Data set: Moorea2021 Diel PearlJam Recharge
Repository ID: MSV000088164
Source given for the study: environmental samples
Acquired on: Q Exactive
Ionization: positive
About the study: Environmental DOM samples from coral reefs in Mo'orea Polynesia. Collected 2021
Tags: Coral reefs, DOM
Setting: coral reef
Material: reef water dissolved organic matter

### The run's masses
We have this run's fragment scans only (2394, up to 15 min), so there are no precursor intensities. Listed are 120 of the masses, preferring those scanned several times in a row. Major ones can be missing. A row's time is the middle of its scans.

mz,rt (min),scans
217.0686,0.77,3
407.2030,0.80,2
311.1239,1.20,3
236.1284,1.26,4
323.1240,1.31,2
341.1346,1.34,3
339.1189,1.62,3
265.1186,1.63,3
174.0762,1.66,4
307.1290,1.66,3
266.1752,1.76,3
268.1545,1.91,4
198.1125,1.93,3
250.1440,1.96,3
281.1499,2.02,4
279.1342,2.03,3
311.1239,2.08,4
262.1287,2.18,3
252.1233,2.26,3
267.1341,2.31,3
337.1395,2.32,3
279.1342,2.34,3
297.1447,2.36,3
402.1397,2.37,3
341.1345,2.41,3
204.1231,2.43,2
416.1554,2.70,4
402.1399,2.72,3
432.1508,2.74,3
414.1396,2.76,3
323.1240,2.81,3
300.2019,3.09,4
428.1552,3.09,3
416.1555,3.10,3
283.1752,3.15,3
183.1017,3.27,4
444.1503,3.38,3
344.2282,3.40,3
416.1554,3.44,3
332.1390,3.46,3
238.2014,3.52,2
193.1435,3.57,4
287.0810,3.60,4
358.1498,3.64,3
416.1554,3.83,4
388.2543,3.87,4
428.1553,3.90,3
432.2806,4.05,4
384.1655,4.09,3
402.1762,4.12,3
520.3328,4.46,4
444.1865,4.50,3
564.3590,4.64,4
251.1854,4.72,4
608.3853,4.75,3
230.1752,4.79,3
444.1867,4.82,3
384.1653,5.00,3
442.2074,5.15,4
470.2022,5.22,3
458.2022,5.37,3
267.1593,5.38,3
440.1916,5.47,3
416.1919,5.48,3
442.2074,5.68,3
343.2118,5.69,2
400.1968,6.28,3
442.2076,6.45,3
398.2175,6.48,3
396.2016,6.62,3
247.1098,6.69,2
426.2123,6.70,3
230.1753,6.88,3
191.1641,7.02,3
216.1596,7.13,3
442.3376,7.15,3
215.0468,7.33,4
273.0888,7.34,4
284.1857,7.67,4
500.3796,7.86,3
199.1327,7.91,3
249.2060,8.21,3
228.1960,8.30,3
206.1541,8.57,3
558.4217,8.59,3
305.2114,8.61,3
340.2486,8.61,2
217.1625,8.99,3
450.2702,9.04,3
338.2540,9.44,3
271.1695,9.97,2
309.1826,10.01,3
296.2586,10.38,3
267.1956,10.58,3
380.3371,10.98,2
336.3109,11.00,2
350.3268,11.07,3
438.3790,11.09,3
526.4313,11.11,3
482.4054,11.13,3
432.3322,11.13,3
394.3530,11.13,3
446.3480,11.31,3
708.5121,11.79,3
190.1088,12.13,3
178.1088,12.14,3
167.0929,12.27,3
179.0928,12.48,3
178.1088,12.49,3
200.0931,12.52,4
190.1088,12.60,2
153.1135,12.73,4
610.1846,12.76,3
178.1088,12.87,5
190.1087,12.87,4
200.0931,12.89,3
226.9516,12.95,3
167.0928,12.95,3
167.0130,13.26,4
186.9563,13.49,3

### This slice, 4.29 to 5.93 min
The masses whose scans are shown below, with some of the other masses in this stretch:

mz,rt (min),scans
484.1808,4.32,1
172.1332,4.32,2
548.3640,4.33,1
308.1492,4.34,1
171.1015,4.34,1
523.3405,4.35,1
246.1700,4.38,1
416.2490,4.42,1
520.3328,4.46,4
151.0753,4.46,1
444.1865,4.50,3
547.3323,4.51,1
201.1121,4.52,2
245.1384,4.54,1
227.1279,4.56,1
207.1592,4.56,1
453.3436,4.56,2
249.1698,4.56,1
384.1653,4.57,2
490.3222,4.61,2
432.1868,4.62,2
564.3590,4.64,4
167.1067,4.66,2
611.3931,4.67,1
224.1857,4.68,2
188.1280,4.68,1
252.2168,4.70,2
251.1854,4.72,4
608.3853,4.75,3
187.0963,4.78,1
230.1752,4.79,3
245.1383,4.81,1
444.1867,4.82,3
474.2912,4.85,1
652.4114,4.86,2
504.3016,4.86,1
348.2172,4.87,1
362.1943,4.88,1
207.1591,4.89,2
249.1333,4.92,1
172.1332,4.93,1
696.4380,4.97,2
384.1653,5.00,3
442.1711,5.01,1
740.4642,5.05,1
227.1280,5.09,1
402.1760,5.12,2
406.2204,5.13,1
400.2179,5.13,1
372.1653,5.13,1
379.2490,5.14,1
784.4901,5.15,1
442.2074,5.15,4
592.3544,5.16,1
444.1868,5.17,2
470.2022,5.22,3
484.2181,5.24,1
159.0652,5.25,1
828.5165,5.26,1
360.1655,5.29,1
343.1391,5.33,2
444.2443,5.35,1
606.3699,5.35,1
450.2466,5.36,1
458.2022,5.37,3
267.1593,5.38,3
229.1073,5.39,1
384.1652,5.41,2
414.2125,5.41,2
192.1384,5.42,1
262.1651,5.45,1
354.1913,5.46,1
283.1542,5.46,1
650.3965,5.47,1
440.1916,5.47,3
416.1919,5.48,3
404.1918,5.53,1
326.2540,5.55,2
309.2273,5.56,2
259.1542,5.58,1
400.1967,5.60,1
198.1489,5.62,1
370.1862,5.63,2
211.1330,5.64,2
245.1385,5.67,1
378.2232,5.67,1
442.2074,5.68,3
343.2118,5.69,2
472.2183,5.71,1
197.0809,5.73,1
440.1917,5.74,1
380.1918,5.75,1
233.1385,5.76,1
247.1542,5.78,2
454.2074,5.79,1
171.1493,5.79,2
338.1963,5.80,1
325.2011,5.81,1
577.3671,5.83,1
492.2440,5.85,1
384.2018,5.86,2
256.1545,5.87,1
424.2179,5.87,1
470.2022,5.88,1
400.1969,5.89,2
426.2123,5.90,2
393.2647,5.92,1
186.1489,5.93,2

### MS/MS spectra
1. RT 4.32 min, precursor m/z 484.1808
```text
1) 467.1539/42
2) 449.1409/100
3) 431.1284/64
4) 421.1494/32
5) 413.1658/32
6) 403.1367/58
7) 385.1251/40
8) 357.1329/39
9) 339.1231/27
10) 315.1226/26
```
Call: Ion C22H30NO11+, likely [M+NH4]+ of C22H26O11; structure open. Confidence 0.90.
Fragment ions: 467.1539 C22H27O11+; 421.1494 C21H25O9+; 357.1329 C20H21O6+; 339.1231 C20H19O5+; 315.1226 C18H19O5+

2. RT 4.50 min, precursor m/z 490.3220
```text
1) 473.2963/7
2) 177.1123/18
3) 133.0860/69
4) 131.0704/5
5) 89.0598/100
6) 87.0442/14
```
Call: [M+NH4]+ of C21H44O11, probably COCCOCCOCCOCCOCCOCCOCCOCCOCCOCCO. Confidence 0.73. Likely class: Organooxygen compounds.
Fragment ions: 473.2963 C21H45O11+; 177.1123 C8H17O4+; 133.0860 C6H13O3+; 131.0704 C6H11O3+; 89.0598 C4H9O2+; 87.0442 C4H7O2+
Candidates for C21H44O11 [M+NH4]+, with the chance of each: COCCOCCOCCOCCOCCOCCOCCOCCOCCOCCO 0.73; something else 0.27

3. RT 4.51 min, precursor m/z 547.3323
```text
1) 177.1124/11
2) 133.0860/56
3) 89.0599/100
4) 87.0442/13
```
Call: [M+H]+ of C24H50O13, probably dodecaethylene glycol, OCCOCCOCCOCCOCCOCCOCCOCCOCCOCCOCCOCCO. Confidence 0.84. Likely class: Organooxygen compounds.
Fragment ions: 177.1124 C8H17O4+ from *CCOCCOCCOCCO; 133.0860 C6H13O3+ from *CCOCCOCCO; 89.0599 C4H9O2+ from *CCOCCO; 87.0442 C4H7O2+
Candidates for C24H50O13 [M+H]+, with the chance of each: dodecaethylene glycol, OCCOCCOCCOCCOCCOCCOCCOCCOCCOCCOCCOCCO 0.84; something else 0.16

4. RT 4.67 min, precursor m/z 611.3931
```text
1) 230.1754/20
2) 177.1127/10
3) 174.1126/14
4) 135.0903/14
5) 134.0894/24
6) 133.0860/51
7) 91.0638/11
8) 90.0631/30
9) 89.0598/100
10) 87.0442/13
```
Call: Small ions: 174.1126 C8H16NO3+, 133.0860 C6H13O3+, 89.0598 C4H9O2+, 87.0442 C4H7O2+. No formula scored well. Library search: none.

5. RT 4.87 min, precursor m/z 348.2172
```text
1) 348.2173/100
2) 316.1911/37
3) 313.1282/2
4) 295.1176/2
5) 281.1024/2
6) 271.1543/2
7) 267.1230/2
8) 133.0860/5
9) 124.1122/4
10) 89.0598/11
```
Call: Ion formula C20H30NO4+; adduct and structure open. Confidence 0.99.
Fragment ions: 348.2173 C20H30NO4+ precursor; 316.1911 C19H26NO3+; 124.1122 C8H14N+

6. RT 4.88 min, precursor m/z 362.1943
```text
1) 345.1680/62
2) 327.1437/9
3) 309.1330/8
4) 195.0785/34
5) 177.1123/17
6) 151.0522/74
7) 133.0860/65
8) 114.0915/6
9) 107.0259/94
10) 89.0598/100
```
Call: Ion C14H33ClNO7+, likely [M+NH4]+ of C14H29ClO7; structure open. Confidence 0.91.
Fragment ions: 345.1680 C14H30ClO7+; 195.0785 C8H16ClO3+; 177.1123 C8H17O4+; 151.0522 C6H12ClO2+; 133.0860 C6H13O3+; 107.0259 C4H8ClO+; 89.0598 C4H9O2+
Candidates for C14H29ClO7 [M+NH4]+, with the chance of each: OCCOCCOCCOCCOCCOCCOCCCl 0.43; something else 0.57

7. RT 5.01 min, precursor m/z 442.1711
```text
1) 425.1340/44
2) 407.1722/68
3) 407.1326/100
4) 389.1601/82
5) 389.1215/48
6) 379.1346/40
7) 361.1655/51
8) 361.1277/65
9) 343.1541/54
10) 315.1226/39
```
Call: Ion C20H28NO10+, likely [M+NH4]+ of C20H24O10; structure open. Confidence 0.94.
Fragment ions: 361.1277 C19H21O7+; 315.1226 C18H19O5+

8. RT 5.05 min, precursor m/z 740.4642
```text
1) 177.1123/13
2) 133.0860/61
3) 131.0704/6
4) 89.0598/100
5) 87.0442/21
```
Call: [M+NH4]+ of C32H66O17, probably HO-PEG16-OH, OCCOCCOCCOCCOCCOCCOCCOCCOCCOCCOCCOCCOCCOCCOCCOCCO. Confidence 0.84. Likely class: Organooxygen compounds.
Fragment ions: 177.1123 C8H17O4+ from *CCOCCOCCOCCO; 133.0860 C6H13O3+ from *CCOCCOCCO; 131.0704 C6H11O3+; 89.0598 C4H9O2+ from *CCOCCO; 87.0442 C4H7O2+
Candidates for C32H66O17 [M+NH4]+, with the chance of each: HO-PEG16-OH, OCCOCCOCCOCCOCCOCCOCCOCCOCCOCCOCCOCCOCCOCCOCCOCCO 0.84; something else 0.16

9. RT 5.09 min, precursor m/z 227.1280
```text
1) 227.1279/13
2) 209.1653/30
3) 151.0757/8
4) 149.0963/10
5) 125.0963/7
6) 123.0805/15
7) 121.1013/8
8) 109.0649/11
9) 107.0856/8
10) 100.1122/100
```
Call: Ion C12H19O4+, likely [M+H]+ of C12H18O4; structure open. Much of the strong signal is not assigned to this ion.

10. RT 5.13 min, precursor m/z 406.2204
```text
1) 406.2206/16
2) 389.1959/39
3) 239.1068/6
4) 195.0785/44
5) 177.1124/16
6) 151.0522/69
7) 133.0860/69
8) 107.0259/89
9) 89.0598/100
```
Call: [M+NH4]+ of C16H33ClO8; best candidate, uncertain: OCCOCCOCCOCCOCCOCCOCCOCCCl. Confidence 0.68.
Fragment ions: 406.2206 C16H37ClNO8+ precursor; 195.0785 C8H16ClO3+; 177.1124 C8H17O4+; 151.0522 C6H12ClO2+; 133.0860 C6H13O3+; 107.0259 C4H8ClO+; 89.0598 C4H9O2+
Candidates for C16H33ClO8 [M+NH4]+, with the chance of each: OCCOCCOCCOCCOCCOCCOCCOCCCl 0.68; something else 0.32

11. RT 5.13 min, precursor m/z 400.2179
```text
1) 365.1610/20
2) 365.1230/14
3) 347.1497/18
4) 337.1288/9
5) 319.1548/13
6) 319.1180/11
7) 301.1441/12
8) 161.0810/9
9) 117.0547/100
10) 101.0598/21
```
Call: Tentatively COC(=O)COCCOCCOCCOCCOCCOCC(=O)OC or a related isomer (C16H30O10, [M+NH4]+). Confidence 0.51.
Fragment ions: 161.0810 C7H13O4+; 117.0547 C5H9O3+; 101.0598 C5H9O2+
Candidates for C16H30O10 [M+NH4]+, with the chance of each: COC(=O)COCCOCCOCCOCCOCCOCC(=O)OC 0.07; O=C(O)CCOCCOCCOCCOCCOCCOCCC(=O)O 0.07; something else 0.86

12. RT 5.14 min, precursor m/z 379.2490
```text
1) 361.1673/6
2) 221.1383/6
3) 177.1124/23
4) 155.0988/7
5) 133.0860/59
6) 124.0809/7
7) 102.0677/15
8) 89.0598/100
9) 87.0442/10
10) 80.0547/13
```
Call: Best ion formula, uncertain: C22H35O5+. Confidence 0.74.
Fragment ions: 87.0442 C4H7O2+

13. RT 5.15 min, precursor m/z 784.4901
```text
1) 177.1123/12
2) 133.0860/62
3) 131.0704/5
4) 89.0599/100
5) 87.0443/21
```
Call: [M+NH4]+ of C34H70O18, probably HO-PEG17-OH, OCCOCCOCCOCCOCCOCCOCCOCCOCCOCCOCCOCCOCCOCCOCCOCCOCCO. Confidence 0.87.
Fragment ions: 177.1123 C8H17O4+ from *CCOCCOCCOCCO; 133.0860 C6H13O3+ from *CCOCCOCCO; 131.0704 C6H11O3+; 89.0599 C4H9O2+ from *CCOCCO; 87.0443 C4H7O2+
Candidates for C34H70O18 [M+NH4]+, with the chance of each: HO-PEG17-OH, OCCOCCOCCOCCOCCOCCOCCOCCOCCOCCOCCOCCOCCOCCOCCOCCOCCO 0.87; something else 0.13

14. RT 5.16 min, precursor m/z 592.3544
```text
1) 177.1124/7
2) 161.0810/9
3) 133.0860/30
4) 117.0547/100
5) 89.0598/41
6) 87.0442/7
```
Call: [M+NH4]+ of C25H50O14, probably COC(=O)COCCOCCOCCOCCOCCOCCOCCOCCOCCOCCOCCO. Confidence 0.74.
Fragment ions: 177.1124 C8H17O4+ from *CCOCCOCCOCCO; 161.0810 C7H13O4+; 133.0860 C6H13O3+ from *CCOCCOCCO; 117.0547 C5H9O3+; 89.0598 C4H9O2+ from *CCOCCO; 87.0442 C4H7O2+
Candidates for C25H50O14 [M+NH4]+, with the chance of each: COC(=O)COCCOCCOCCOCCOCCOCCOCCOCCOCCOCCOCCO 0.74; something else 0.26

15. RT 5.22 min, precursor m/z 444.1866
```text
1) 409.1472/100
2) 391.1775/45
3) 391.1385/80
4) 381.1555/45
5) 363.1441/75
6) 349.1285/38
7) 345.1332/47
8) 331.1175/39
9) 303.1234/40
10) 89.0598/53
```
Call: Ion C20H30NO10+, likely [M+NH4]+ of C20H26O10; structure open. Confidence 0.96.
Fragment ions: 391.1385 C20H23O8+; 381.1555 C19H25O8+; 363.1441 C19H23O7+; 349.1285 C18H21O7+; 345.1332 C19H21O6+; 331.1175 C18H19O6+; 303.1234 C17H19O5+; 89.0598 C4H9O2+

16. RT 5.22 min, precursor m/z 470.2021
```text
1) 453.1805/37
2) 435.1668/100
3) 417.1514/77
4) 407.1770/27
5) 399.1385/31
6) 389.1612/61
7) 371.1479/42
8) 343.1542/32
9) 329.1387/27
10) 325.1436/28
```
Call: Ion C22H32NO10+, likely [M+NH4]+ of C22H28O10; structure open.

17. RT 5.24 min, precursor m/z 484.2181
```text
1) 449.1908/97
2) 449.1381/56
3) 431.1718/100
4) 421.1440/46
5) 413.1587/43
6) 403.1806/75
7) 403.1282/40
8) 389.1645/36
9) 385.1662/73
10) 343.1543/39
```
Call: Ion C23H34NO10+, likely [M+NH4]+ of C23H30O10; structure open.

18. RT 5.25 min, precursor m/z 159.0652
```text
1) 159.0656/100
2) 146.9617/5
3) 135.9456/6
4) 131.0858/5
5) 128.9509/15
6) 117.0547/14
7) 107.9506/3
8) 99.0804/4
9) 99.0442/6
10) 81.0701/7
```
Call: Ion C7H11O4+, likely [M+H]+ of C7H10O4; structure open.

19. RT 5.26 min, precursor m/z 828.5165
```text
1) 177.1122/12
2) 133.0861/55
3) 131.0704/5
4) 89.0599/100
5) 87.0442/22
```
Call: [M+NH4]+ of C36H74O19, probably OCCOCCOCCOCCOCCOCCOCCOCCOCCOCCOCCOCCOCCOCCOCCOCCOCCOCCO. Confidence 0.70.
Fragment ions: 177.1122 C8H17O4+ from *CCOCCOCCOCCO; 133.0861 C6H13O3+ from *CCOCCOCCO; 131.0704 C6H11O3+; 89.0599 C4H9O2+ from *CCOCCO; 87.0442 C4H7O2+
Candidates for C36H74O19 [M+NH4]+, with the chance of each: OCCOCCOCCOCCOCCOCCOCCOCCOCCOCCOCCOCCOCCOCCOCCOCCOCCOCCO 0.70; something else 0.30

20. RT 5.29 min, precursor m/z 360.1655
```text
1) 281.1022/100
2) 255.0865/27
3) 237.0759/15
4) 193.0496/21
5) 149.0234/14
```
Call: Ion C16H26NO8+, likely [M+NH4]+ of C16H22O8; structure open. Confidence 0.98.
Fragment ions: 281.1022 C14H17O6+; 255.0865 C12H15O6+; 193.0496 C10H9O4+; 149.0234 C8H5O3+
Candidates for C16H22O8 [M+NH4]+, with the chance of each: bis[2-(2-hydroxyethoxy)ethyl] benzene-1,4-dicarboxylate, O=C(OCCOCCO)c1ccc(C(=O)OCCOCCO)cc1 0.10; bis[2-(2-hydroxyethoxy)ethyl] benzene-1,3-dicarboxylate, O=C(OCCOCCO)c1cccc(C(=O)OCCOCCO)c1 0.09; something else 0.81

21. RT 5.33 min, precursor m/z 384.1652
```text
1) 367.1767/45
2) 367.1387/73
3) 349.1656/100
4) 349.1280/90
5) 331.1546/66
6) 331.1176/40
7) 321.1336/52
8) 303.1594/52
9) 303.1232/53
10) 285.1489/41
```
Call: Ion C18H26NO8+, likely [M+NH4]+ of C18H22O8; structure open. Confidence 0.96.
Fragment ions: 367.1387 C18H23O8+; 349.1280 C18H21O7+; 331.1176 C18H19O6+; 321.1336 C17H21O6+; 303.1232 C17H19O5+

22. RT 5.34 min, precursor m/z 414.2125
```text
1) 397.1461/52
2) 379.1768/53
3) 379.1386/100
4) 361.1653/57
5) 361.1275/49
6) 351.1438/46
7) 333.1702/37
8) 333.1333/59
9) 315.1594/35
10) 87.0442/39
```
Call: Ion C20H32NO8+, likely [M+NH4]+ of C20H28O8; structure open. Confidence 0.98.
Fragment ions: 361.1653 C20H25O6+; 351.1438 C18H23O7+; 333.1702 C19H25O5+; 333.1333 C18H21O6+; 315.1594 C19H23O4+; 87.0442 C4H7O2+

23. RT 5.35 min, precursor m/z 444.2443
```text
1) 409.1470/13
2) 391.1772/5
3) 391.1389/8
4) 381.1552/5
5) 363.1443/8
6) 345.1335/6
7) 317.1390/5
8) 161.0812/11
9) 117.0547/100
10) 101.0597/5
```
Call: Tentatively COC(=O)COCCOCCOCCOCCOCCOCCOCC(=O)OC or a related isomer (C18H34O11, [M+NH4]+). Confidence 0.52.
Fragment ions: 161.0812 C7H13O4+; 117.0547 C5H9O3+; 101.0597 C5H9O2+
Candidates for C18H34O11 [M+NH4]+, with the chance of each: COC(=O)COCCOCCOCCOCCOCCOCCOCC(=O)OC 0.34; O=C(O)CCOCCOCCOCCOCCOCCOCCOCCC(=O)O 0.04; something else 0.62

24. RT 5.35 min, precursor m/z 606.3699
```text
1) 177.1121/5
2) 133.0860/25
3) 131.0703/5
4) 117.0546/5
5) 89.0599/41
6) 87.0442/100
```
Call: Ion C26H56NO14+, likely [M+NH4]+ of C26H52O14; structure open. Confidence 0.99.
Fragment ions: 177.1121 C8H17O4+; 133.0860 C6H13O3+; 131.0703 C6H11O3+; 117.0546 C5H9O3+; 89.0599 C4H9O2+; 87.0442 C4H7O2+
Candidates for C26H52O14 [M+NH4]+, with the chance of each: CC(=O)OCCOCCOCCOCCOCCOCCOCCOCCOCCOCCOCCOCCO (in silico) 0.23; something else 0.77

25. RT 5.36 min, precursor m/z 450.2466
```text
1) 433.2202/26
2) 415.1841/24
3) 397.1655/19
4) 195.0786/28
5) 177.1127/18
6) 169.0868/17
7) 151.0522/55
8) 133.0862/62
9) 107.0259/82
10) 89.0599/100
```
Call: [M+NH4]+ of C18H37ClO9, probably OCCOCCOCCOCCOCCOCCOCCOCCOCCCl. Confidence 0.71. Likely class: Organooxygen compounds.
Fragment ions: 433.2202 C18H38ClO9+; 195.0786 C8H16ClO3+ from *CCOCCOCCOCCCl; 177.1127 C8H17O4+ from *CCOCCOCCOCCO; 169.0868 C9H13O3+; 151.0522 C6H12ClO2+ from *CCOCCOCCCl; 133.0862 C6H13O3+ from *CCOCCOCCO; 107.0259 C4H8ClO+ from *CCOCCCl; 89.0599 C4H9O2+ from *CCOCCO
Candidates for C18H37ClO9 [M+NH4]+, with the chance of each: OCCOCCOCCOCCOCCOCCOCCOCCOCCCl 0.71; something else 0.29

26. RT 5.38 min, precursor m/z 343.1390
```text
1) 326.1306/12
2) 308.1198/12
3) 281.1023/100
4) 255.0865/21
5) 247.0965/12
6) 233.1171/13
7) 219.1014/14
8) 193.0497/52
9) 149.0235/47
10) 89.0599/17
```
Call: Appears at about the same time as scan 20, and together they fit one molecule, C16H22O8, as [M+NH4]+ there and [M+H]+ here. Tentatively bis[2-(2-hydroxyethoxy)ethyl] benzene-1,4-dicarboxylate, O=C(OCCOCCO)c1ccc(C(=O)OCCOCCO)cc1 or a related isomer (C16H22O8, [M+H]+). Confidence 0.51.
Fragment ions: 281.1023 C14H17O6+; 255.0865 C12H15O6+; 247.0965 C14H15O4+; 233.1171 C14H17O3+; 219.1014 C13H15O3+; 193.0497 C10H9O4+; 149.0235 C8H5O3+; 89.0599 C4H9O2+

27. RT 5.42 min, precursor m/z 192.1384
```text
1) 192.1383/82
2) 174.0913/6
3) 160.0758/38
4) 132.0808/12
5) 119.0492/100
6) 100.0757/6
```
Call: [M+H]+ of C12H17NO, probably DEET, CCN(CC)C(=O)c1cccc(C)c1. Confidence 0.90. Likely class: Benzene and substituted derivatives.
Fragment ions: 192.1383 C12H18NO+ precursor; 132.0808 C9H10N+; 119.0492 C8H7O+ from *C(=O)c1cccc(C)c1; 100.0757 C5H10NO+ from *C(=O)N(CC)CC
Candidates for C12H17NO [M+H]+, with the chance of each: DEET, CCN(CC)C(=O)c1cccc(C)c1 0.90; something else 0.10

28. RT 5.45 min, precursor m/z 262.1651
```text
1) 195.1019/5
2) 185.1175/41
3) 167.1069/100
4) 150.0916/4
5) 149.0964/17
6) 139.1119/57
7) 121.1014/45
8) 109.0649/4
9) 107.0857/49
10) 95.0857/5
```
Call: Ion C12H24NO5+, likely [M+NH4]+ of C12H20O5; structure open. Confidence 0.97.
Fragment ions: 195.1019 C11H15O3+; 185.1175 C10H17O3+; 167.1069 C10H15O2+; 150.0916 C9H12NO+; 149.0964 C10H13O+; 139.1119 C9H15O+; 121.1014 C9H13+; 109.0649 C7H9O+; 107.0857 C8H11+; 95.0857 C7H11+

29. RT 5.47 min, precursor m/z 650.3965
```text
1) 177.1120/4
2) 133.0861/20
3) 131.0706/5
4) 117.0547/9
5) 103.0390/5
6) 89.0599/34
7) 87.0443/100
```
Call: [M+NH4]+ of C28H56O15, probably CC(=O)OCCOCCOCCOCCOCCOCCOCCOCCOCCOCCOCCOCCOCCO. Confidence 0.74.
Fragment ions: 177.1120 C8H17O4+; 133.0861 C6H13O3+; 131.0706 C6H11O3+; 117.0547 C5H9O3+; 103.0390 C4H7O3+; 89.0599 C4H9O2+; 87.0443 C4H7O2+
Candidates for C28H56O15 [M+NH4]+, with the chance of each: CC(=O)OCCOCCOCCOCCOCCOCCOCCOCCOCCOCCOCCOCCOCCO 0.74; something else 0.26

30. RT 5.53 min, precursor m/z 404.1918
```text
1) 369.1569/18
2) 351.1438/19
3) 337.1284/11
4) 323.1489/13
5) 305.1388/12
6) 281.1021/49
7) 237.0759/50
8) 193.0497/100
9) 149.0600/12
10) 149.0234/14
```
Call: Ion C18H30NO9+, likely [M+NH4]+ of C18H26O9; structure open. Confidence 0.98.
Fragment ions: 351.1438 C18H23O7+; 337.1284 C17H21O7+; 323.1489 C17H23O6+; 305.1388 C17H21O5+; 193.0497 C10H9O4+; 149.0600 C9H9O2+; 149.0234 C8H5O3+

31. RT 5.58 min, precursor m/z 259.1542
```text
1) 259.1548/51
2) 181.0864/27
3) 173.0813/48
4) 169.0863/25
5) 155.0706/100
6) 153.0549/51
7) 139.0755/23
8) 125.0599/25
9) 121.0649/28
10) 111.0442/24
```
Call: Best ion formula, uncertain: C13H23O5+. Confidence 0.59.
Fragment ions: 259.1548 C13H23O5+ precursor; 181.0864 C10H13O3+; 173.0813 C8H13O4+; 169.0863 C9H13O3+; 155.0706 C8H11O3+; 139.0755 C8H11O2+; 125.0599 C7H9O2+; 121.0649 C8H9O+; 111.0442 C6H7O2+
Candidates for C13H22O5 [M+H]+, with the chance of each: CC(C)OC1CCC2OC(C(O)CO)C=CC2O1 0.20; Phomolide H, CCCC1CC(O)C(O)C=CC(OC)CC(=O)O1 0.06; CCOC(=O)C(C)=CC1(C)OC(C)C(C)(O)C1O 0.04; something else 0.70

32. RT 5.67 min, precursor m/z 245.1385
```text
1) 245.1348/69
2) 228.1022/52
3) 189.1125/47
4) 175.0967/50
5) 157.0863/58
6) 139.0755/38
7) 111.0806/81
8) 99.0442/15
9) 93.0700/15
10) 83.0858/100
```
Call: Losses from the precursor: C6H10O5 to 83.0858. Formula candidates: C12H21O5+, score 0.71. Top candidate: [M+H]+ of C12H20O5. If C12H21O5+: fragments: 189.1125 C9H17O4+, 175.0967 C8H15O4+, 157.0863 C8H13O3+, 139.0755 C8H11O2+, 111.0806 C7H11O+, 99.0442 C5H7O2+, 93.0700 C7H9+, 83.0858 C6H11+. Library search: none.

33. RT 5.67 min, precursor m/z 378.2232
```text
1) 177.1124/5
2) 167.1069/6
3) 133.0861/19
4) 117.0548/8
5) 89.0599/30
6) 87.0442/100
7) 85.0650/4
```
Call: Small ions: 167.1069 C10H15O2+, 133.0861 C6H13O3+, 117.0548 C5H9O3+, 89.0599 C4H9O2+, 87.0442 C4H7O2+. Formula candidates: C16H32N3O7+, score 0.25. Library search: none.

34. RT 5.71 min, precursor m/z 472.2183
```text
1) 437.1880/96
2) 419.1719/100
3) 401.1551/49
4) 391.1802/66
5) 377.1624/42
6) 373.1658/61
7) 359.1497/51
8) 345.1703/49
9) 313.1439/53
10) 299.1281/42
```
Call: Ion formula C22H34NO10+; adduct and structure open.

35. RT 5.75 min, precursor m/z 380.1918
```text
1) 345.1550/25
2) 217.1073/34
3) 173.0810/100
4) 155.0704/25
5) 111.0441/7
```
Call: [M+NH4]+ of C16H26O9, probably O=C(O)CCCCC(=O)OCCOCCOC(=O)CCCCC(=O)O. Confidence 0.79.
Fragment ions: 345.1550 C16H25O8+; 217.1073 C10H17O5+ from *CCOCCOC(=O)CCCCC(=O)O; 173.0810 C8H13O4+ from *CCOC(=O)CCCCC(=O)O; 155.0704 C8H11O3+; 111.0441 C6H7O2+
Candidates for C16H26O9 [M+NH4]+, with the chance of each: O=C(O)CCCCC(=O)OCCOCCOC(=O)CCCCC(=O)O 0.79; something else 0.21

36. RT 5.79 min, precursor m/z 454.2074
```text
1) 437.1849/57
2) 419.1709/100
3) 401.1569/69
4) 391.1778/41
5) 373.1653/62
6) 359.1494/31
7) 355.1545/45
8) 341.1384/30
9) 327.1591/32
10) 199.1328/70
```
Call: Ion C22H32NO9+, likely [M+NH4]+ of C22H28O9; structure open. Confidence 0.93.
Fragment ions: 419.1709 C22H27O8+; 373.1653 C21H25O6+; 359.1494 C20H23O6+; 355.1545 C21H23O5+; 341.1384 C20H21O5+; 327.1591 C20H23O4+; 199.1328 C11H19O3+

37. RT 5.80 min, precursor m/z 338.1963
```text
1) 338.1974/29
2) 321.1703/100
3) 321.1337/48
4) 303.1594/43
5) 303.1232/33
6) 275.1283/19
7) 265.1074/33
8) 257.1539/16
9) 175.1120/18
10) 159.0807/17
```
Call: Ion C18H28NO5+, likely [M+NH4]+ of C18H24O5; structure open. Confidence 0.96.
Fragment ions: 338.1974 C18H28NO5+ precursor; 321.1703 C18H25O5+; 303.1594 C18H23O4+; 275.1283 C16H19O4+; 265.1074 C14H17O5+; 257.1539 C17H21O2+; 175.1120 C12H15O+; 159.0807 C11H11O+

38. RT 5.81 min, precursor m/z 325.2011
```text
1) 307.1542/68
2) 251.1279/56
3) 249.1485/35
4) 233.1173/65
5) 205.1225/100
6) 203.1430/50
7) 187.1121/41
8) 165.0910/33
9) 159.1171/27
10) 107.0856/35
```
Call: Ion C18H29O5+, likely [M+H]+ of C18H28O5; structure open. Confidence 0.85.
Fragment ions: 251.1279 C14H19O4+; 249.1485 C15H21O3+; 205.1225 C13H17O2+; 203.1430 C14H19O+; 165.0910 C10H13O2+; 159.1171 C12H15+; 107.0856 C8H11+

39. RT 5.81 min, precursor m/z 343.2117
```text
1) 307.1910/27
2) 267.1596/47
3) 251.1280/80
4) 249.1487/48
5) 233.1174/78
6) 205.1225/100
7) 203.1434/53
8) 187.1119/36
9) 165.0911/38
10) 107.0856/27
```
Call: Best ion formula, uncertain: C18H31O6+. Confidence 0.81.
Fragment ions: 307.1910 C18H27O4+; 267.1596 C15H23O4+; 249.1487 C15H21O3+; 187.1119 C13H15O+; 165.0911 C10H13O2+; 107.0856 C8H11+

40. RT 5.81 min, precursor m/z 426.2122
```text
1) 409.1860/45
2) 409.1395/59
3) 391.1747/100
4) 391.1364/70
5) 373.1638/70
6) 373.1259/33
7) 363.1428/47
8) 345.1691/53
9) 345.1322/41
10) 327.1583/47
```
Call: Ion C21H32NO8+, likely [M+NH4]+ of C21H28O8; structure open.

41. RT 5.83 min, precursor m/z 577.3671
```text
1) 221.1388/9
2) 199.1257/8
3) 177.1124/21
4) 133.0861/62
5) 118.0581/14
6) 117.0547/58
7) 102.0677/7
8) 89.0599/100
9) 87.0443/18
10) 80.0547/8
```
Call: Small ions: 133.0861 C6H13O3+, 117.0547 C5H9O3+, 89.0599 C4H9O2+, 87.0443 C4H7O2+. No formula scored well. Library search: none.

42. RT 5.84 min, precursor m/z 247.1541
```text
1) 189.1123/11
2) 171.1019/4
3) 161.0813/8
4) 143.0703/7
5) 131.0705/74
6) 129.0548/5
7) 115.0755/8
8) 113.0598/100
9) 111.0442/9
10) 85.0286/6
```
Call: Ion C12H23O5+, likely [M+H]+ of C12H22O5; structure open. Confidence 0.89.
Fragment ions: 189.1123 C9H17O4+; 171.1019 C9H15O3+; 161.0813 C7H13O4+; 143.0703 C7H11O3+; 131.0705 C6H11O3+; 129.0548 C6H9O3+; 115.0755 C6H11O2+; 113.0598 C6H9O2+; 111.0442 C6H7O2+; 85.0286 C4H5O2+

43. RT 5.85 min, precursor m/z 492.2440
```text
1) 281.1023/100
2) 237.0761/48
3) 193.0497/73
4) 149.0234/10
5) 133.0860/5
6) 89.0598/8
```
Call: Ion C22H38NO11+, likely [M+NH4]+ of C22H34O11; structure open. Confidence 0.92.
Fragment ions: 237.0761 C12H13O5+; 193.0497 C10H9O4+; 149.0234 C8H5O3+; 133.0860 C6H13O3+; 89.0598 C4H9O2+

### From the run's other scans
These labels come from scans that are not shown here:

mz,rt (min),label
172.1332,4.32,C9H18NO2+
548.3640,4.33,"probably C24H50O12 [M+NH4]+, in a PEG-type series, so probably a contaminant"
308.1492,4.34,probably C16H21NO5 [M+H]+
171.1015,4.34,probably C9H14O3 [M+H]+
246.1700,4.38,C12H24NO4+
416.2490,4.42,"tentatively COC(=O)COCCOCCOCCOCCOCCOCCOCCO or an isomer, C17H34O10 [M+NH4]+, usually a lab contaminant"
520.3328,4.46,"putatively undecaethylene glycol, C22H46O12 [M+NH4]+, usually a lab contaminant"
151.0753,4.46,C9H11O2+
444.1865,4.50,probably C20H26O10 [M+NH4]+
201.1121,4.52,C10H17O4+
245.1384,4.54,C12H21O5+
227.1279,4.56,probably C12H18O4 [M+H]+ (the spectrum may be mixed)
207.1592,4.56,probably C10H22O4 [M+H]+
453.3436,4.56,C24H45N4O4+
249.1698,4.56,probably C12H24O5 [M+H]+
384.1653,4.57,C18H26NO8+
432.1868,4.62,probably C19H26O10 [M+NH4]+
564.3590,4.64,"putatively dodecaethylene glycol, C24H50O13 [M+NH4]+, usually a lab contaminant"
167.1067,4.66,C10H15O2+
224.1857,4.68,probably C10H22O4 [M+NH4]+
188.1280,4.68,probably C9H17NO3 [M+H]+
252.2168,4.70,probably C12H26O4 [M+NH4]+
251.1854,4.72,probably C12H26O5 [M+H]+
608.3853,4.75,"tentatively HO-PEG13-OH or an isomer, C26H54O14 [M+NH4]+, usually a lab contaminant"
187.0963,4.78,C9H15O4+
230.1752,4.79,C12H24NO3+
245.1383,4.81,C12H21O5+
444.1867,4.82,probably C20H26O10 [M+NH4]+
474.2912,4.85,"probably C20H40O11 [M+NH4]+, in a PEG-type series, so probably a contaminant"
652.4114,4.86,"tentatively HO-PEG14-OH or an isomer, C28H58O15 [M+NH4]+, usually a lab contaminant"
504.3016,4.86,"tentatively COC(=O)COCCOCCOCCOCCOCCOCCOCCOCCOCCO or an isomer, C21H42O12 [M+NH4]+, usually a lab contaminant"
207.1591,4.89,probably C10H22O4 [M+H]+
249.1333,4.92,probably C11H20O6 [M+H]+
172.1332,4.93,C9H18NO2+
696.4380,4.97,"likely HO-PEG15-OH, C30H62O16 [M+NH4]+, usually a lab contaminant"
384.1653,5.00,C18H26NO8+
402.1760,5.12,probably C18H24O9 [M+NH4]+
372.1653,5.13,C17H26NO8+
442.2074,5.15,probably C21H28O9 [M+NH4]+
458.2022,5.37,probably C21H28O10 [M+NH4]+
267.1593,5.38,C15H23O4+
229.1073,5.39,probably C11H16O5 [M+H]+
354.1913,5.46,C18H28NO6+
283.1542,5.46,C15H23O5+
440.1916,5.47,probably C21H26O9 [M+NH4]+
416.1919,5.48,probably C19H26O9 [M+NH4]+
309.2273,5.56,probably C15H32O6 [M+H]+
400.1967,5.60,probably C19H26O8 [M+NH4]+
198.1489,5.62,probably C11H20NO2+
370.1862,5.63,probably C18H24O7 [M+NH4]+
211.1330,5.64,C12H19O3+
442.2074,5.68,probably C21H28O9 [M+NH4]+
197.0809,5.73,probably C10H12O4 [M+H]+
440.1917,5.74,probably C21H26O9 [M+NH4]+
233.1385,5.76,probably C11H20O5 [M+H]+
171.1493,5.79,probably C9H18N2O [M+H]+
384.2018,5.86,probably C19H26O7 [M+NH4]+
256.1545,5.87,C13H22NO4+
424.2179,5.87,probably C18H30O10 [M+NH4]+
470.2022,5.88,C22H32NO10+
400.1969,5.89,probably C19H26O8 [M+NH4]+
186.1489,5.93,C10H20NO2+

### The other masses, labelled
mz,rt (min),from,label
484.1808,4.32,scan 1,probably C22H26O11 [M+NH4]+
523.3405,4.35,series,"likely an ethoxylated polymer, in a series 44.026 Da apart in neutral mass"
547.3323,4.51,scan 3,"likely dodecaethylene glycol, C24H50O13 [M+H]+, usually a lab contaminant"
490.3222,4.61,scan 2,"likely COCCOCCOCCOCCOCCOCCOCCOCCOCCOCCO, C21H44O11 [M+NH4]+, usually a lab contaminant"
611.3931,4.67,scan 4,unassigned
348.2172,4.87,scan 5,C20H30NO4+
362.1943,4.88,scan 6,probably C14H29ClO7 [M+NH4]+
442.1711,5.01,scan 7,probably C20H24O10 [M+NH4]+
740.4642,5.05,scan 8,"likely HO-PEG16-OH, C32H66O17 [M+NH4]+, usually a lab contaminant"
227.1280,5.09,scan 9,probably C12H18O4 [M+H]+ (the spectrum may be mixed)
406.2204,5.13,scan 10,"tentatively OCCOCCOCCOCCOCCOCCOCCOCCCl, C16H33ClO8 [M+NH4]+, usually a lab contaminant"
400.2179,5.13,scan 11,"tentatively COC(=O)COCCOCCOCCOCCOCCOCC(=O)OC or an isomer, C16H30O10 [M+NH4]+, usually a lab contaminant"
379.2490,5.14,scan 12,tentatively C22H35O5+
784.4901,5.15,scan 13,"likely HO-PEG17-OH, C34H70O18 [M+NH4]+, usually a lab contaminant"
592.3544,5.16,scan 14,"likely COC(=O)COCCOCCOCCOCCOCCOCCOCCOCCOCCOCCOCCO, C25H50O14 [M+NH4]+, usually a lab contaminant"
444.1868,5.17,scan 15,probably C20H26O10 [M+NH4]+
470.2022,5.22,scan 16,probably C22H28O10 [M+NH4]+
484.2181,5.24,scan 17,probably C23H30O10 [M+NH4]+
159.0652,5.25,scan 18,probably C7H10O4 [M+H]+
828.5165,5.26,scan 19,"likely OCCOCCOCCOCCOCCOCCOCCOCCOCCOCCOCCOCCOCCOCCOCCOCCOCCOCCO, C36H74O19 [M+NH4]+, usually a lab contaminant"
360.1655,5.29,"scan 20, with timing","probably [M+NH4]+ of the molecule that gives 343.1391 (C16H22O8), usually a lab contaminant"
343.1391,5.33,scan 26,"tentatively bis[2-(2-hydroxyethoxy)ethyl] benzene-1,4-dicarboxylate or an isomer, C16H22O8 [M+H]+, usually a lab contaminant"
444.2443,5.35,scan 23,"tentatively COC(=O)COCCOCCOCCOCCOCCOCCOCC(=O)OC or an isomer, C18H34O11 [M+NH4]+, usually a lab contaminant"
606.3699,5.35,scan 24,"probably C26H52O14 [M+NH4]+, in a PEG-type series, so probably a contaminant"
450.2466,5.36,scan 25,"likely OCCOCCOCCOCCOCCOCCOCCOCCOCCCl, C18H37ClO9 [M+NH4]+, usually a lab contaminant"
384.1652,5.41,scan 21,probably C18H22O8 [M+NH4]+
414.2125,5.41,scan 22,probably C20H28O8 [M+NH4]+
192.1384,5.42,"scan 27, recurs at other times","likely DEET, C12H17NO [M+H]+ (perhaps background, or a peak's tail)"
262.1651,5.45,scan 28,probably C12H20O5 [M+NH4]+
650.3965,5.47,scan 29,"likely CC(=O)OCCOCCOCCOCCOCCOCCOCCOCCOCCOCCOCCOCCOCCO, C28H56O15 [M+NH4]+, usually a lab contaminant"
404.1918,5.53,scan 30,probably C18H26O9 [M+NH4]+
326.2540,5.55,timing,probably [M+NH4]+ of the molecule that gives 309.2273 (C15H32O6)
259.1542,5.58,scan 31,tentatively C13H23O5+
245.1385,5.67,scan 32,unassigned
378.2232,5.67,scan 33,unassigned
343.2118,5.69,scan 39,tentatively C18H31O6+
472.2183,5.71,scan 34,probably C22H34NO10+
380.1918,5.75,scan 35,"likely O=C(O)CCCCC(=O)OCCOCCOC(=O)CCCCC(=O)O, C16H26O9 [M+NH4]+, usually a lab contaminant"
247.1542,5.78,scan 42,probably C12H22O5 [M+H]+
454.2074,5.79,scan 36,probably C22H28O9 [M+NH4]+
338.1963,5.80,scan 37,probably C18H24O5 [M+NH4]+
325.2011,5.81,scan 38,probably C18H28O5 [M+H]+
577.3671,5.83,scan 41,unassigned
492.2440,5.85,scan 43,probably C22H34O11 [M+NH4]+
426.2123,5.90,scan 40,probably C21H28O8 [M+NH4]+
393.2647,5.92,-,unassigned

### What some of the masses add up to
- At 5.33 min, 2 masses probably come from one molecule, tentatively bis[2-(2-hydroxyethoxy)ethyl] benzene-1,4-dicarboxylate or an isomer (C16H22O8), usually a lab contaminant: 343.1391 [M+H]+ and 360.1655 [M+NH4]+.
- At 5.56 min, 2 masses probably come from one molecule, C15H32O6: 309.2273 [M+H]+ and 326.2540 [M+NH4]+.